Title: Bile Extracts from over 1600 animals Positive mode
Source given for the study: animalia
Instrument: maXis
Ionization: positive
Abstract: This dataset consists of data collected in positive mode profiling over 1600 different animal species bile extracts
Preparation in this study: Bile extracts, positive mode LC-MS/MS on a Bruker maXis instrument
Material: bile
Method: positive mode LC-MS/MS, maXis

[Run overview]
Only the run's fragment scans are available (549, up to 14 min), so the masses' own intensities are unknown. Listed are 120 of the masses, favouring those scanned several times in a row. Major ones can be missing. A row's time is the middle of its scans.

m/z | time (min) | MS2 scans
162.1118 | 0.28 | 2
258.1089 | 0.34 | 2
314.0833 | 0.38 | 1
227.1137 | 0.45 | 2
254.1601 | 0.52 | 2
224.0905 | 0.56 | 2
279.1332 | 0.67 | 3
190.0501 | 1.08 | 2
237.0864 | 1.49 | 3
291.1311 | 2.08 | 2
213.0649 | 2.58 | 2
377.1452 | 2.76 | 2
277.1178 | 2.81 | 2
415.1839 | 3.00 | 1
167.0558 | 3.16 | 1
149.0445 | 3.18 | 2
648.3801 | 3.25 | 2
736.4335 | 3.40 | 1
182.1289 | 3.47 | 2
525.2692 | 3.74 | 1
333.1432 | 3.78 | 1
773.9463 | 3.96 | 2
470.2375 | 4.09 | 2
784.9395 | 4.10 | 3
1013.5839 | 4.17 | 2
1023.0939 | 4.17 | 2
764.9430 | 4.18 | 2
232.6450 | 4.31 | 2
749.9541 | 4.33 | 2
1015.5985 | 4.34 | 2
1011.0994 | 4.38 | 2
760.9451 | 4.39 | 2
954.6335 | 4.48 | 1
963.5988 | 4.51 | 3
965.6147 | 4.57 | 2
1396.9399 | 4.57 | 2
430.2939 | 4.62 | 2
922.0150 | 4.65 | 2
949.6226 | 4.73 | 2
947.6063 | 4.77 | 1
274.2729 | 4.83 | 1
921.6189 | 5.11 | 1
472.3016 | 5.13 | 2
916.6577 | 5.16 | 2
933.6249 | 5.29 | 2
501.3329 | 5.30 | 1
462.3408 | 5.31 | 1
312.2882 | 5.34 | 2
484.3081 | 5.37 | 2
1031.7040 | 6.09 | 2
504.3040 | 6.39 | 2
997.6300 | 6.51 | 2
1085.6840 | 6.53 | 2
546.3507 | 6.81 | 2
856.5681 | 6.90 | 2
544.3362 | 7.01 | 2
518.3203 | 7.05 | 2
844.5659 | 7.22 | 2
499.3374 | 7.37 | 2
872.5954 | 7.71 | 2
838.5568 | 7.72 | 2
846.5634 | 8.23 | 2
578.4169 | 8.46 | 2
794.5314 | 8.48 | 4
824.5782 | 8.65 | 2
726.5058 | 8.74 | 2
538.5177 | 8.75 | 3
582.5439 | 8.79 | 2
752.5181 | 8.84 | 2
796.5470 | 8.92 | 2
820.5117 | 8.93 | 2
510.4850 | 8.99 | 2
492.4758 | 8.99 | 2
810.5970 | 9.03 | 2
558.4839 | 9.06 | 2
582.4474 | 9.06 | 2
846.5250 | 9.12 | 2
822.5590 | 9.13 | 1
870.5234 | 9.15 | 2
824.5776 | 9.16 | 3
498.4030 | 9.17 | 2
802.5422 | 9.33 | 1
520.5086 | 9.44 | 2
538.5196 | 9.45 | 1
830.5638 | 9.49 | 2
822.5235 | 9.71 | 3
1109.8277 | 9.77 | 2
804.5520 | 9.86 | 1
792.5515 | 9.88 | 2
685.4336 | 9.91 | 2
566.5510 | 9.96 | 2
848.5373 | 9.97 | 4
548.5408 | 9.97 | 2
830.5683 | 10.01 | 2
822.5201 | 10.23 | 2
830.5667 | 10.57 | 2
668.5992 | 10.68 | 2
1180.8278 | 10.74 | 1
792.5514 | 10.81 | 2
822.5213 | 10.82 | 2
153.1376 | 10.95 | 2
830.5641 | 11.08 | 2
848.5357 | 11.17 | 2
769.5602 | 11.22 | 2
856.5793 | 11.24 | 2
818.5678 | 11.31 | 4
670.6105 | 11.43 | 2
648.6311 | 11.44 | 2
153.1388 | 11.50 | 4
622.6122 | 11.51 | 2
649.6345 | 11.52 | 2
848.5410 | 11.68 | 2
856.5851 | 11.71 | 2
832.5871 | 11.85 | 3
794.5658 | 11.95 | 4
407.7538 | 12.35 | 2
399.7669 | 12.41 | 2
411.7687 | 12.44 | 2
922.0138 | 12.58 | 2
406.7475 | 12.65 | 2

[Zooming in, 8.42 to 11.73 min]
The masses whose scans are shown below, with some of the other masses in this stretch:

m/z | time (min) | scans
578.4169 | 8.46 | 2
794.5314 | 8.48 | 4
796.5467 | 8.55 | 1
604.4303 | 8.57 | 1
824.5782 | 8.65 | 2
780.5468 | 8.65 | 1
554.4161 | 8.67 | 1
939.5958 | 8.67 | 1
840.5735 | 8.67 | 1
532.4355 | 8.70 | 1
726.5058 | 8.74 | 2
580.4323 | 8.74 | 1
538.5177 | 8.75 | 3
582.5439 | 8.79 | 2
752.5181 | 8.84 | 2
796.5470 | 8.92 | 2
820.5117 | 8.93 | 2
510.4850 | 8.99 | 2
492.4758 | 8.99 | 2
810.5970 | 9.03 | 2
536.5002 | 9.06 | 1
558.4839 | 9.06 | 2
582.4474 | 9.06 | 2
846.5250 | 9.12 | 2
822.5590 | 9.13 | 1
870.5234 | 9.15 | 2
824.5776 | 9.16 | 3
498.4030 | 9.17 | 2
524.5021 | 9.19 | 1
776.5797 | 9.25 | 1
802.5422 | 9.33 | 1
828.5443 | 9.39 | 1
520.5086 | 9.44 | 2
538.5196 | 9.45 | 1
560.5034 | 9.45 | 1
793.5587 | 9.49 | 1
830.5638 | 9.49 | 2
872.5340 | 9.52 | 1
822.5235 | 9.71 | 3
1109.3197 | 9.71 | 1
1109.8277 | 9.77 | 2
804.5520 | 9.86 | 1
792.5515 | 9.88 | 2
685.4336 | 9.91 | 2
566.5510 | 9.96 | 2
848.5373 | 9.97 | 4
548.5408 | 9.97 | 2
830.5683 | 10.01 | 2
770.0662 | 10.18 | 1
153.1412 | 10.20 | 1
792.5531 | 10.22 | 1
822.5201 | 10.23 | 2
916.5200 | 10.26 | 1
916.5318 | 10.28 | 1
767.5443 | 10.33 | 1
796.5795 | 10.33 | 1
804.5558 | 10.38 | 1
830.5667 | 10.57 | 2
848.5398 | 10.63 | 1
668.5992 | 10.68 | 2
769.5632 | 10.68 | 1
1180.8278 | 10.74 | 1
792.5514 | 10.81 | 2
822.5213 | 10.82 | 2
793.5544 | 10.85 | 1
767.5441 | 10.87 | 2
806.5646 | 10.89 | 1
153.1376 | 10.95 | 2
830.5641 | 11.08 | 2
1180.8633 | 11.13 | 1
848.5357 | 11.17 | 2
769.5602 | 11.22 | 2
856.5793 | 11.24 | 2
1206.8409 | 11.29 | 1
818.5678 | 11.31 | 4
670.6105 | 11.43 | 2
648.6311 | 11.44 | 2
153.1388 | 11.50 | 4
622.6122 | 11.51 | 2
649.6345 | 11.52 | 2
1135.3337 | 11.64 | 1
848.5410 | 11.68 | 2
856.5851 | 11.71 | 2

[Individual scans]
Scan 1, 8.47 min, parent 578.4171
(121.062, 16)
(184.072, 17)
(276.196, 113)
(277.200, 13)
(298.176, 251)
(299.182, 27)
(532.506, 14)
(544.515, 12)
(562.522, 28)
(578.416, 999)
Tentative composition C35H57NNaO4+. Confidence 0.67.
Peaks: 578.416: C35H57NNaO4+ (precursor); 298.176: C17H25NNaO2+; 276.196: C17H26NO2+; 121.062: C6H10NaO+

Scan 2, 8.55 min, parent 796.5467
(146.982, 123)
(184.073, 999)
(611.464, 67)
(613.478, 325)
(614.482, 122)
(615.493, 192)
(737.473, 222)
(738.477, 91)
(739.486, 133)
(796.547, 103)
Tentative composition C42H80NNaO9P+. Confidence 0.64.
Peaks: 796.547: C42H80NNaO9P+ (precursor); 739.486: C39H73NaO9P+ (loss of C3H7N); 737.473: C39H71NaO9P+ (loss of C3H9N); 146.982: C2H5NaO4P+

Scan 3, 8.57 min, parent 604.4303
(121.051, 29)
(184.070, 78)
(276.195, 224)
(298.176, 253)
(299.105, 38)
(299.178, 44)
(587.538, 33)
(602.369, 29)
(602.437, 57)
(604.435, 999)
A weak lead: PC O-24:2, C32H62NO7P, [M+H]+. Confidence 0.64.
Peaks: 604.435: C32H63NO7P+ (precursor); 298.176: C12H29NO5P+; 276.195: C17H26NO2+

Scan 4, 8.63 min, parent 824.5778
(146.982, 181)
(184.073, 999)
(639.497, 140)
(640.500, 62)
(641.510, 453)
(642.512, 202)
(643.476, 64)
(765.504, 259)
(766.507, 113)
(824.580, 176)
Tentative composition C44H84NNaO9P+. Confidence 0.54.
Peaks: 824.580: C44H84NNaO9P+ (precursor); 765.504: C41H75NaO9P+ (loss of C3H9N); 146.982: C2H5NaO4P+

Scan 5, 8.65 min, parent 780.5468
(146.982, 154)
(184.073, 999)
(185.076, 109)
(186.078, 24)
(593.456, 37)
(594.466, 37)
A weak lead: PC 36:5, C44H78NO8P, [M+H]+. A better scan would help confirm this. Confidence 0.54.

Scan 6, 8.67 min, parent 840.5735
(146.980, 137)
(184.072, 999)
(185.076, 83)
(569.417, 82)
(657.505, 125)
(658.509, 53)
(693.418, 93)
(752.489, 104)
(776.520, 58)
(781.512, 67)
Ion C46H83NO10P+, likely [M+H]+ of C46H82NO10P; structure open. Confidence 0.77. Likely class: Glycerophospholipids.
Peaks: 776.520: C44H75NO8P+; 752.489: C41H71NO9P+ (loss of C5H12O)

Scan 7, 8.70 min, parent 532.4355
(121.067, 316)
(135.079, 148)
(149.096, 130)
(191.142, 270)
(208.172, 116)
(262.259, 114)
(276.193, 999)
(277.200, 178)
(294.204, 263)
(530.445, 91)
Ion C33H58NO4+, likely [M+H]+ of C33H57NO4; structure open. Confidence 0.90.
Peaks: 294.204: C17H28NO3+; 276.193: C17H26NO2+; 191.142: C13H19O+; 149.096: C10H13O+; 135.079: C9H11O+

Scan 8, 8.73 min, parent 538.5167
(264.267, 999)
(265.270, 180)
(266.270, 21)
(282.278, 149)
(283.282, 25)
Lipid: Cer 18:1;O2/16:0 (C34H67NO3, [M+H]+).
Peaks: 282.278: C18H36NO+; 264.267: C18H34N+

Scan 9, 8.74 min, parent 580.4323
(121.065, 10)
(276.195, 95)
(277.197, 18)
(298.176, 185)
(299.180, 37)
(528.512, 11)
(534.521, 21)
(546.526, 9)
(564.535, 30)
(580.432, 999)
Tentative formulas, best first: C30H63NO7P+, score 0.60. The first would be C30H62NO7P as [M+H]+. Assuming C30H63NO7P+: peaks explained: 298.176 C12H29NO5P+, 276.195 C17H26NO2+, 121.065 C8H9O+.

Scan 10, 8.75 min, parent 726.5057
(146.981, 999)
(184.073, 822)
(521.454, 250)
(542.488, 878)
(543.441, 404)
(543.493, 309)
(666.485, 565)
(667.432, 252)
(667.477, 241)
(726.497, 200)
Neutral losses: C3H9N to 667.432, C2H4O2 to 666.485.

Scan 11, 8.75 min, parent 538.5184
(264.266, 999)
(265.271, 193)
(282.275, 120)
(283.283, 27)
C34H67NO3, seen as [M+H]+: Cer 18:1;O2/16:0. (ceramide).
Peaks: 264.266: C18H34N+

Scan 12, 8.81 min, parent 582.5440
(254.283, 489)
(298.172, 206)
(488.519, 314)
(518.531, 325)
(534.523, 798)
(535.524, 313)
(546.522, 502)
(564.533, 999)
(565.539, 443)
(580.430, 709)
Ion C36H72NO4+, likely [M+H]+ of C36H71NO4; structure open. Confidence 0.97. Likely class: Sphingolipids.
Peaks: 564.533: C36H70NO3+ (loss of H2O); 546.522: C36H68NO2+ (loss of 2 H2O); 534.523: C35H68NO2+ (loss of CH4O2); 518.531: C35H68NO+ (loss of CH2O2 + H2O); 488.519: C34H66N+ (loss of C2H6O4); 254.283: C17H36N+

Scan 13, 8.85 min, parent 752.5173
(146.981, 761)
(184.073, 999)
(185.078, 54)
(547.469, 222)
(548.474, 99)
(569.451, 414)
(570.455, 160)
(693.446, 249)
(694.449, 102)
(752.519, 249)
Tentative composition C42H75NO8P+. Confidence 0.50. Likely class: Glycerophospholipids.
Peaks: 752.519: C42H75NO8P+ (precursor); 693.446: C39H66O8P+ (loss of C3H9N); 547.469: C35H63O4+

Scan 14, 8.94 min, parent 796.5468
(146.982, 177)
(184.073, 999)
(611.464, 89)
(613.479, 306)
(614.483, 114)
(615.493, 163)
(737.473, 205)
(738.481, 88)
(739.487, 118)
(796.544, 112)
Tentative composition C42H80NNaO9P+. Confidence 0.64.
Peaks: 796.544: C42H80NNaO9P+ (precursor); 739.487: C39H73NaO9P+ (loss of C3H7N); 737.473: C39H71NaO9P+ (loss of C3H9N); 146.982: C2H5NaO4P+

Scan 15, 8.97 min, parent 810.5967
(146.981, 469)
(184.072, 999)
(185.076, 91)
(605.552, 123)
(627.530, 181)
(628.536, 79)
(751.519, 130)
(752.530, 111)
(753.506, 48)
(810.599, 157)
Probably PC 38:4, C46H84NO8P, as [M+H]+. A better scan would help confirm this. Confidence 0.86.
Peaks: 605.552: C39H73O4+

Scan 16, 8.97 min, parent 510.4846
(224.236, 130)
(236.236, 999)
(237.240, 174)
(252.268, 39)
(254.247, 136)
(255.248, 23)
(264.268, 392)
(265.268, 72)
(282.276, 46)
Fragments are those of a ceramide. Mass fits Cer 32:1;O2, C32H63NO3, as [M+H]+.
Peaks: 264.268: C18H34N+; 254.247: C16H32NO+; 236.236: C16H30N+; 224.236: C15H30N+

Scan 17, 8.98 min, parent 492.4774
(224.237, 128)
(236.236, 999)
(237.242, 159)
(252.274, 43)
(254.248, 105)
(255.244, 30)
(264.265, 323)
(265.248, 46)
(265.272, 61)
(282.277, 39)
Comes out with scan 16, and the two masses fit one molecule, C32H63NO3, as [M+H]+ there and [M+H-H2O]+ here. A weak lead: Cer 32:1;O2, C32H63NO3, [M+H-H2O]+. Another ion of the same compound would help confirm this. Confidence 0.55.
Peaks: 254.248: C16H32NO+; 236.236: C16H30N+; 224.237: C15H30N+

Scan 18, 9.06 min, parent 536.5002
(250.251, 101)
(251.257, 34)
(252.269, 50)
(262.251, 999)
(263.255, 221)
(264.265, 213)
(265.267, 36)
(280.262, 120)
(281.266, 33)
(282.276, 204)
A weak lead: Cer 34:2;O2, C34H65NO3, [M+H]+. Confidence 0.54.
Peaks: 280.262: C18H34NO+; 262.251: C18H32N+; 252.269: C17H34N+; 250.251: C17H32N+

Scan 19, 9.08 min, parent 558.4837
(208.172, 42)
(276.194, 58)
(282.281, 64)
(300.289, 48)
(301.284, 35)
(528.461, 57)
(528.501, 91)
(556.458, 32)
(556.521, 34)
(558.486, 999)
Appears at about the same time as scan 18, and together they fit one molecule, C34H65NO3, as [M+H]+ there and [M+Na]+ here. Without that clue: Tentative composition C36H64NO3+. A better scan would help confirm this.

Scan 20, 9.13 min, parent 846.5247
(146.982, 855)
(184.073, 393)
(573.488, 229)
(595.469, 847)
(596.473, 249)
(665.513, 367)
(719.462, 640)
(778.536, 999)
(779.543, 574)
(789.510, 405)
Tentative composition C45H78NNaO10P+. Another ion of the same compound would help confirm this. Confidence 0.68.
Peaks: 789.510: C45H74O9P+; 146.982: C2H5NaO4P+

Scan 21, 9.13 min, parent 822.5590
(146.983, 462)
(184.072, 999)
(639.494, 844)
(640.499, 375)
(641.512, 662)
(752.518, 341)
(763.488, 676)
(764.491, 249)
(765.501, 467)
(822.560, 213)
Neutral losses: C3H9N to 763.488.

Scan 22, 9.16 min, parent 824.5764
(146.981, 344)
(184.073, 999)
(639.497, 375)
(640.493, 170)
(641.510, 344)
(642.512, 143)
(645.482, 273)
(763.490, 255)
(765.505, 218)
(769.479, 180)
Ion C46H83NO9P+, likely [M+H]+ of C46H82NO9P; structure open. Confidence 0.84. Likely class: Glycerophospholipids. A better scan would help confirm this.
Peaks: 765.505: C43H74O9P+ (loss of C3H9N)

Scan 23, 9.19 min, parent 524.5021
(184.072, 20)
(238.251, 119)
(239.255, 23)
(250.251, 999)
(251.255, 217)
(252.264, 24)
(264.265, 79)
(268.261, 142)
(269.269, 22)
Probably Cer 33:1;O2, C33H65NO3, as [M+H]+. A better scan would help confirm this. Confidence 0.87.
Peaks: 250.251: C17H32N+; 238.251: C16H32N+

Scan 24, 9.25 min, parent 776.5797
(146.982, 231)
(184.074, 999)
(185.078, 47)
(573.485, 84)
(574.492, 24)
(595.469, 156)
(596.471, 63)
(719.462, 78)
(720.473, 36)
Tentative composition C42H83NO9P+. Confidence 0.62. Likely class: Glycerophospholipids.

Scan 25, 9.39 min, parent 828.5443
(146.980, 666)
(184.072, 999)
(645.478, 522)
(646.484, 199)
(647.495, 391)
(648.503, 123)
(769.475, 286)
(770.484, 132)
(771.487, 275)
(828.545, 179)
Tentative composition C46H80NNaO8P+. Confidence 0.90. Likely class: Glycerophospholipids. A better scan would help confirm this.
Peaks: 828.545: C46H80NNaO8P+ (precursor); 771.487: C43H73NaO8P+ (loss of C3H7N); 769.475: C43H71NaO8P+ (loss of C3H9N)

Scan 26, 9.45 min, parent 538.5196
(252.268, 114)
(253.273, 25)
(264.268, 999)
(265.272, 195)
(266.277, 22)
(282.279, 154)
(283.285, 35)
Level 3: Cer 18:1;O2/16:0 | C34H67NO3 | [M+H]+. Double-bond positions are not determined.
Peaks: 282.279: C18H36NO+; 264.268: C18H34N+; 252.268: C17H34N+

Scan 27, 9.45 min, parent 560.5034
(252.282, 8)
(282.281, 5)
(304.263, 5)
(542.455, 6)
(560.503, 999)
Elutes with scan 26, and together they fit one molecule, C34H67NO3, as [M+H]+ there and [M+Na]+ here. Probably Cer 34:1;O2, C34H67NO3, as [M+Na]+. Another ion of the same compound would help confirm this. Confidence 0.81.
Peaks: 560.503: C34H67NNaO3+ (precursor); 282.281: C18H36NO+

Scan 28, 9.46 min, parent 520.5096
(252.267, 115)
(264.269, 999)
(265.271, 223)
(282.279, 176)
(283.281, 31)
ceramide; Cer 18:1;O2/16:0; C34H67NO3; [M+H-H2O]+. Double-bond positions are not determined.
Peaks: 282.279: C18H36NO+; 264.269: C18H34N+; 252.267: C17H34N+

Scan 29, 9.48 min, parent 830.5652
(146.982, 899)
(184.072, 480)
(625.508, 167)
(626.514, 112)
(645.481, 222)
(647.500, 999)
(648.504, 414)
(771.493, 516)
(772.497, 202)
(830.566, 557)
Lipid PC 38:5 (C46H82NO8P, [M+Na]+); chains and positions are not fixed. Confidence 0.93.
Peaks: 830.566: C46H82NNaO8P+ (precursor); 771.493: C43H73NaO8P+ (loss of C3H9N); 146.982: C2H5NaO4P+

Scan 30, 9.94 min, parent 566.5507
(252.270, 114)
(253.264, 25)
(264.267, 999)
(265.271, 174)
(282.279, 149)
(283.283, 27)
Lipid: Cer 18:1;O2/18:0 (C36H71NO3, [M+H]+).
Peaks: 282.279: C18H36NO+; 264.267: C18H34N+; 252.270: C17H34N+

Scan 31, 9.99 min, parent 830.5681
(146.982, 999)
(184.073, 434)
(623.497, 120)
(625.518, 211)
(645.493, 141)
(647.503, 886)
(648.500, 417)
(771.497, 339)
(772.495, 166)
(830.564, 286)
Ion C46H82NNaO8P+, likely [M+Na]+ of C46H82NO8P; structure open. Confidence 0.73. Likely class: Glycerophospholipids.
Peaks: 830.564: C46H82NNaO8P+ (precursor); 771.497: C43H73NaO8P+ (loss of C3H9N); 146.982: C2H5NaO4P+

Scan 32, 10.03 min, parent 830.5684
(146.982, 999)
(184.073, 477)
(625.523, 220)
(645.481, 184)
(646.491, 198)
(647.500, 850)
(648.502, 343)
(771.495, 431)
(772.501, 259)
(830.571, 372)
Lipid PC 38:5 (C46H82NO8P, [M+Na]+); chains and positions are not fixed. Confidence 0.92.
Peaks: 830.571: C46H82NNaO8P+ (precursor); 771.495: C43H73NaO8P+ (loss of C3H9N); 625.523: C41H69O4+; 146.982: C2H5NaO4P+

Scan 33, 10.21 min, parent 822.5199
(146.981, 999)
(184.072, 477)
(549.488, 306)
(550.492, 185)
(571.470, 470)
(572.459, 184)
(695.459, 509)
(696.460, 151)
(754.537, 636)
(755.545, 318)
Tentative composition C45H77NO10P+. A better scan would help confirm this. Confidence 0.73.
Peaks: 571.470: C37H63O4+; 550.492: C31H69NO4P+; 549.488: C35H65O4+

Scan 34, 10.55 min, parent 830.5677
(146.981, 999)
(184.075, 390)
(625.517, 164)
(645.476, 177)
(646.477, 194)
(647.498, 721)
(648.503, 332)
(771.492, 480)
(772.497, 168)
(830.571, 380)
Lipid PC 38:5 (C46H82NO8P, [M+Na]+); chains and positions are not fixed. Confidence 0.90.
Peaks: 830.571: C46H82NNaO8P+ (precursor); 771.492: C43H73NaO8P+ (loss of C3H9N); 146.981: C2H5NaO4P+

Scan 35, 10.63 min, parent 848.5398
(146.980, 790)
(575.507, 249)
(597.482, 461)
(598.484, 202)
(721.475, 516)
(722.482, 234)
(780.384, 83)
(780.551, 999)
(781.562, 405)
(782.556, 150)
Tentative composition C45H80NNaO10P+. Another ion of the same compound would help confirm this. Confidence 0.51.

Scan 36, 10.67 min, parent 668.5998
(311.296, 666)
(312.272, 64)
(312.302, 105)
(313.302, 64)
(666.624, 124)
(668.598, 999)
Reads as inorganic or metal-containing ion. A better scan would help confirm this. Confidence 0.77.

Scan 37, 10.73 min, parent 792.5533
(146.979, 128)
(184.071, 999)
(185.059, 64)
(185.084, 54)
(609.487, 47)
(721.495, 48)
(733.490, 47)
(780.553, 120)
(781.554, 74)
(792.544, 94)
Tentative composition C45H79NO8P+.

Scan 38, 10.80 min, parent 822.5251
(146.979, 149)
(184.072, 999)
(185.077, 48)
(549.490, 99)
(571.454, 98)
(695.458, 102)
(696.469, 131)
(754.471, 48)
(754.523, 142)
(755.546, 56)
Ion C45H77NO10P+, likely [M+H]+ of C45H76NO10P; structure open. Confidence 0.91. Likely class: Glycerophospholipids.
Peaks: 571.454: C33H63O7+

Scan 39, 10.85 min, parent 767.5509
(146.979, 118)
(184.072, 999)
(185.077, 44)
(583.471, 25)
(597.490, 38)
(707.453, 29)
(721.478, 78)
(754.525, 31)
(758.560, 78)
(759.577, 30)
A weak lead: SM 36:2;O2, C41H81N2O6P, [M+K]+. Confidence 0.53.

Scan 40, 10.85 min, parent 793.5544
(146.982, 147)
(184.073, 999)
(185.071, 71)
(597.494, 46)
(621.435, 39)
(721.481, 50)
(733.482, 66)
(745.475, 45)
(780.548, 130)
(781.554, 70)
Tentative composition C45H79NO8P+.

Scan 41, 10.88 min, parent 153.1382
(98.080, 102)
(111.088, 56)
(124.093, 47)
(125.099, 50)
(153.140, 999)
Tentative composition C9H17N2+.

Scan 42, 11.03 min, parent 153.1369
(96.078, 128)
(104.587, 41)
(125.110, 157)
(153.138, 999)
Tentative composition C9H17N2+. A better scan would help confirm this.

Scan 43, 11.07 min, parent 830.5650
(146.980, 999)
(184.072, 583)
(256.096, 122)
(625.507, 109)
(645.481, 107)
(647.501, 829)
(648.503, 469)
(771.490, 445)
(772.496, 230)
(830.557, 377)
The ion is C46H82NNaO8P+. Confidence 0.94. Likely class: Glycerophospholipids.
Peaks: 830.557: C46H82NNaO8P+ (precursor); 771.490: C43H73NaO8P+ (loss of C3H9N)

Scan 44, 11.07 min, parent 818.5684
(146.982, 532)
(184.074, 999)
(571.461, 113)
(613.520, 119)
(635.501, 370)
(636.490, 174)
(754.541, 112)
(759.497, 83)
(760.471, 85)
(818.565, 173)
The ion is C45H82NNaO8P+. Confidence 0.94. Likely class: Glycerophospholipids.
Peaks: 818.565: C45H82NNaO8P+ (precursor); 759.497: C42H73NaO8P+ (loss of C3H9N); 146.982: C2H5NaO4P+

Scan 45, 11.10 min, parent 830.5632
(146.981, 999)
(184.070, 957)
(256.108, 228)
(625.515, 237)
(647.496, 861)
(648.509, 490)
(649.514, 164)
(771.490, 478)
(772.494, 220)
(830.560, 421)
The ion is C46H82NNaO8P+. Confidence 0.94. Likely class: Glycerophospholipids.
Peaks: 830.560: C46H82NNaO8P+ (precursor); 771.490: C43H73NaO8P+ (loss of C3H9N); 146.981: C2H5NaO4P+

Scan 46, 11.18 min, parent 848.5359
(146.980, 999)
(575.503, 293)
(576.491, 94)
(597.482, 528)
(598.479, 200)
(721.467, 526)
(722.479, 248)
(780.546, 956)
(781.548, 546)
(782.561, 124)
Tentative composition C45H80NNaO10P+. Another ion of the same compound would help confirm this. Confidence 0.63.

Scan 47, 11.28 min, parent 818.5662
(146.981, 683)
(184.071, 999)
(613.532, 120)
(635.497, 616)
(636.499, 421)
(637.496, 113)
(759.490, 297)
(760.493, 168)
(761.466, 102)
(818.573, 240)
The ion is C45H82NNaO8P+. Confidence 0.94. Likely class: Glycerophospholipids.
Peaks: 818.573: C45H82NNaO8P+ (precursor); 760.493: C41H72NNaO8P+ (loss of C4H10); 759.490: C42H73NaO8P+ (loss of C3H9N); 146.981: C2H5NaO4P+

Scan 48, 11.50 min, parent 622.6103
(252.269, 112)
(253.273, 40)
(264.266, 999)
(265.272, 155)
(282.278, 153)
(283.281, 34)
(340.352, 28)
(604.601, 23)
Level 3: Cer 18:1;O2/22:0 | C40H79NO3 | [M+H]+.
Peaks: 282.278: C18H36NO+; 264.266: C18H34N+; 252.269: C17H34N+

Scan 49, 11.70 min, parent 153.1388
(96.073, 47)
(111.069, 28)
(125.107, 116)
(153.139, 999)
The ion is C9H17N2+. Confidence 1.00.
Peaks: 153.139: C9H17N2+ (precursor); 125.107: C7H13N2+ (loss of C2H4)

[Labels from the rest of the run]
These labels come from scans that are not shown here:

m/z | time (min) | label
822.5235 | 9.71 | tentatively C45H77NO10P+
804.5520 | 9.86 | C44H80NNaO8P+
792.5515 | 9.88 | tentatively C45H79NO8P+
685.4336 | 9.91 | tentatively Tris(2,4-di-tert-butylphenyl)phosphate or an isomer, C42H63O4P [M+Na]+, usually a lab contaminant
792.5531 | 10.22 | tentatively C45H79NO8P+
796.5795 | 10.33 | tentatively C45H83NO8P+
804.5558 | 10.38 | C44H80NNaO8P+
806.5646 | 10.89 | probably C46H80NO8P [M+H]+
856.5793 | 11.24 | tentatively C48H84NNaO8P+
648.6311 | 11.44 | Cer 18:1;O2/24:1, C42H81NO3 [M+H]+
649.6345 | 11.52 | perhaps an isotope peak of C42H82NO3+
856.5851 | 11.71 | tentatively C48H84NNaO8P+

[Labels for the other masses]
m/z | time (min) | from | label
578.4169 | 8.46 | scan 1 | tentatively C35H57NNaO4+
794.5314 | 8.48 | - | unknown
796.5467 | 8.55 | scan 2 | tentatively C42H80NNaO9P+
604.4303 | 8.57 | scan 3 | tentatively PC O-24:2, C32H62NO7P [M+H]+
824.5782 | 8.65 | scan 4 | tentatively C44H84NNaO9P+
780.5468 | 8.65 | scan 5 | tentatively PC 36:5, C44H78NO8P [M+H]+
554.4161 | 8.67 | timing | probably [M+Na]+ of the molecule that gives 532.4355 (C33H57NO4)
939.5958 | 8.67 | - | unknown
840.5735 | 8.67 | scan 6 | probably C46H82NO10P [M+H]+
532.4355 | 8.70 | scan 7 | probably C33H57NO4 [M+H]+
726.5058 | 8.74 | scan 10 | unknown
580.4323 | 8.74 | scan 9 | unknown
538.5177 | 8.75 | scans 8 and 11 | Cer 18:1;O2/16:0, C34H67NO3 [M+H]+
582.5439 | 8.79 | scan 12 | probably C36H71NO4 [M+H]+
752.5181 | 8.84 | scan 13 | tentatively C42H75NO8P+
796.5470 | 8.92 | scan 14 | tentatively C42H80NNaO9P+
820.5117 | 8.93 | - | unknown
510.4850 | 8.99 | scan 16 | Cer 32:1;O2, C32H63NO3 [M+H]+
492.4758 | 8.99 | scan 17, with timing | probably [M+H-H2O]+ of the molecule that gives 510.4850 (Cer 32:1;O2)
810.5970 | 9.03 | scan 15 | likely PC 38:4, C46H84NO8P [M+H]+
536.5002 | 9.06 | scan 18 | tentatively Cer 34:2;O2, C34H65NO3 [M+H]+
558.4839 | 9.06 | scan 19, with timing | tentatively C36H64NO3+, though it may just be [M+Na]+ of the molecule that gives 536.5002 (tentatively Cer 34:2;O2)
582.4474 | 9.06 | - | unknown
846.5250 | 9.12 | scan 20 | tentatively C45H78NNaO10P+
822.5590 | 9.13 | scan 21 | unknown
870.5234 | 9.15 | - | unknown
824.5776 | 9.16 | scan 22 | probably C46H82NO9P [M+H]+
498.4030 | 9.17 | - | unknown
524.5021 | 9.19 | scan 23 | likely Cer 33:1;O2, C33H65NO3 [M+H]+
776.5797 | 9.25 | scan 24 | tentatively C42H83NO9P+
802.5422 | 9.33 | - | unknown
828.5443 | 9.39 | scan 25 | tentatively C46H80NNaO8P+
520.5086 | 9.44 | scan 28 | Cer 18:1;O2/16:0, C34H67NO3 [M+H-H2O]+
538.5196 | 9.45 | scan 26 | Cer 18:1;O2/16:0, C34H67NO3 [M+H]+
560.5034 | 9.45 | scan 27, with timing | probably [M+Na]+ of the molecule that gives 538.5196 (Cer 18:1;O2/16:0)
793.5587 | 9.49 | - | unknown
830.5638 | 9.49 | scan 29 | PC 38:5, C46H82NO8P [M+Na]+
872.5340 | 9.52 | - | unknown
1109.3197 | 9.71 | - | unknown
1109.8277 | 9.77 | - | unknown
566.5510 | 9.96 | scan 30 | Cer 18:1;O2/18:0, C36H71NO3 [M+H]+
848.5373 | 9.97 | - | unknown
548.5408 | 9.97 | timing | probably [M+H-H2O]+ of the molecule that gives 566.5510 (Cer 18:1;O2/18:0)
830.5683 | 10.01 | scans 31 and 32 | PC 38:5, C46H82NO8P [M+Na]+
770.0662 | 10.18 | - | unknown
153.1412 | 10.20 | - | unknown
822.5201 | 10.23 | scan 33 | tentatively C45H77NO10P+
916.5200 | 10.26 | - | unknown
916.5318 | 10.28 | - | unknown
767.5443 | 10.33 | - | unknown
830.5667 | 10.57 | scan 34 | PC 38:5, C46H82NO8P [M+Na]+
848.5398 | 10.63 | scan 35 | tentatively C45H80NNaO10P+
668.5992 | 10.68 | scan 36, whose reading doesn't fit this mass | unknown
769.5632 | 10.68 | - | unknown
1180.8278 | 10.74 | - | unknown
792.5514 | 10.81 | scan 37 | tentatively C45H79NO8P+
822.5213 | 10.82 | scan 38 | probably C45H76NO10P [M+H]+
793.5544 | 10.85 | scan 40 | perhaps an isotope peak of C45H79NO8P+
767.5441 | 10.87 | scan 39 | tentatively SM 36:2;O2, C41H81N2O6P [M+K]+
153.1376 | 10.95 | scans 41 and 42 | tentatively C9H17N2+
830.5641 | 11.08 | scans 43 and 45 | C46H82NNaO8P+
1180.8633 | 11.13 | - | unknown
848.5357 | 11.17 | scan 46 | tentatively C45H80NNaO10P+
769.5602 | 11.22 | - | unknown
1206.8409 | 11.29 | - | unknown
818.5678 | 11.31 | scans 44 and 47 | C45H82NNaO8P+
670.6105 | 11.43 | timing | probably [M+Na]+ of the molecule that gives 648.6311 (Cer 18:1;O2/24:1)
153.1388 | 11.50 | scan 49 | C9H17N2+
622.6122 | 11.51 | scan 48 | Cer 18:1;O2/22:0, C40H79NO3 [M+H]+
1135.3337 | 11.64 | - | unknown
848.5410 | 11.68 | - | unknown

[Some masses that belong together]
- At 8.70 min, 2 masses probably come from one molecule, C33H57NO4: 532.4355 [M+H]+ and 554.4161 [M+Na]+.
- At 8.99 min, 2 masses probably come from one molecule, Cer 32:1;O2 (C32H63NO3): 510.4850 [M+H]+ and 492.4758 [M+H-H2O]+.
- At 9.45 min, 2 masses probably come from one molecule, Cer 18:1;O2/16:0 (C34H67NO3): 538.5196 [M+H]+ and 560.5034 [M+Na]+.
- At 9.96 min, 2 masses probably come from one molecule, Cer 18:1;O2/18:0 (C36H71NO3): 566.5510 [M+H]+ and 548.5408 [M+H-H2O]+.
- At 11.44 min, 2 masses probably come from one molecule, Cer 18:1;O2/24:1 (C42H81NO3): 648.6311 [M+H]+ and 670.6105 [M+Na]+.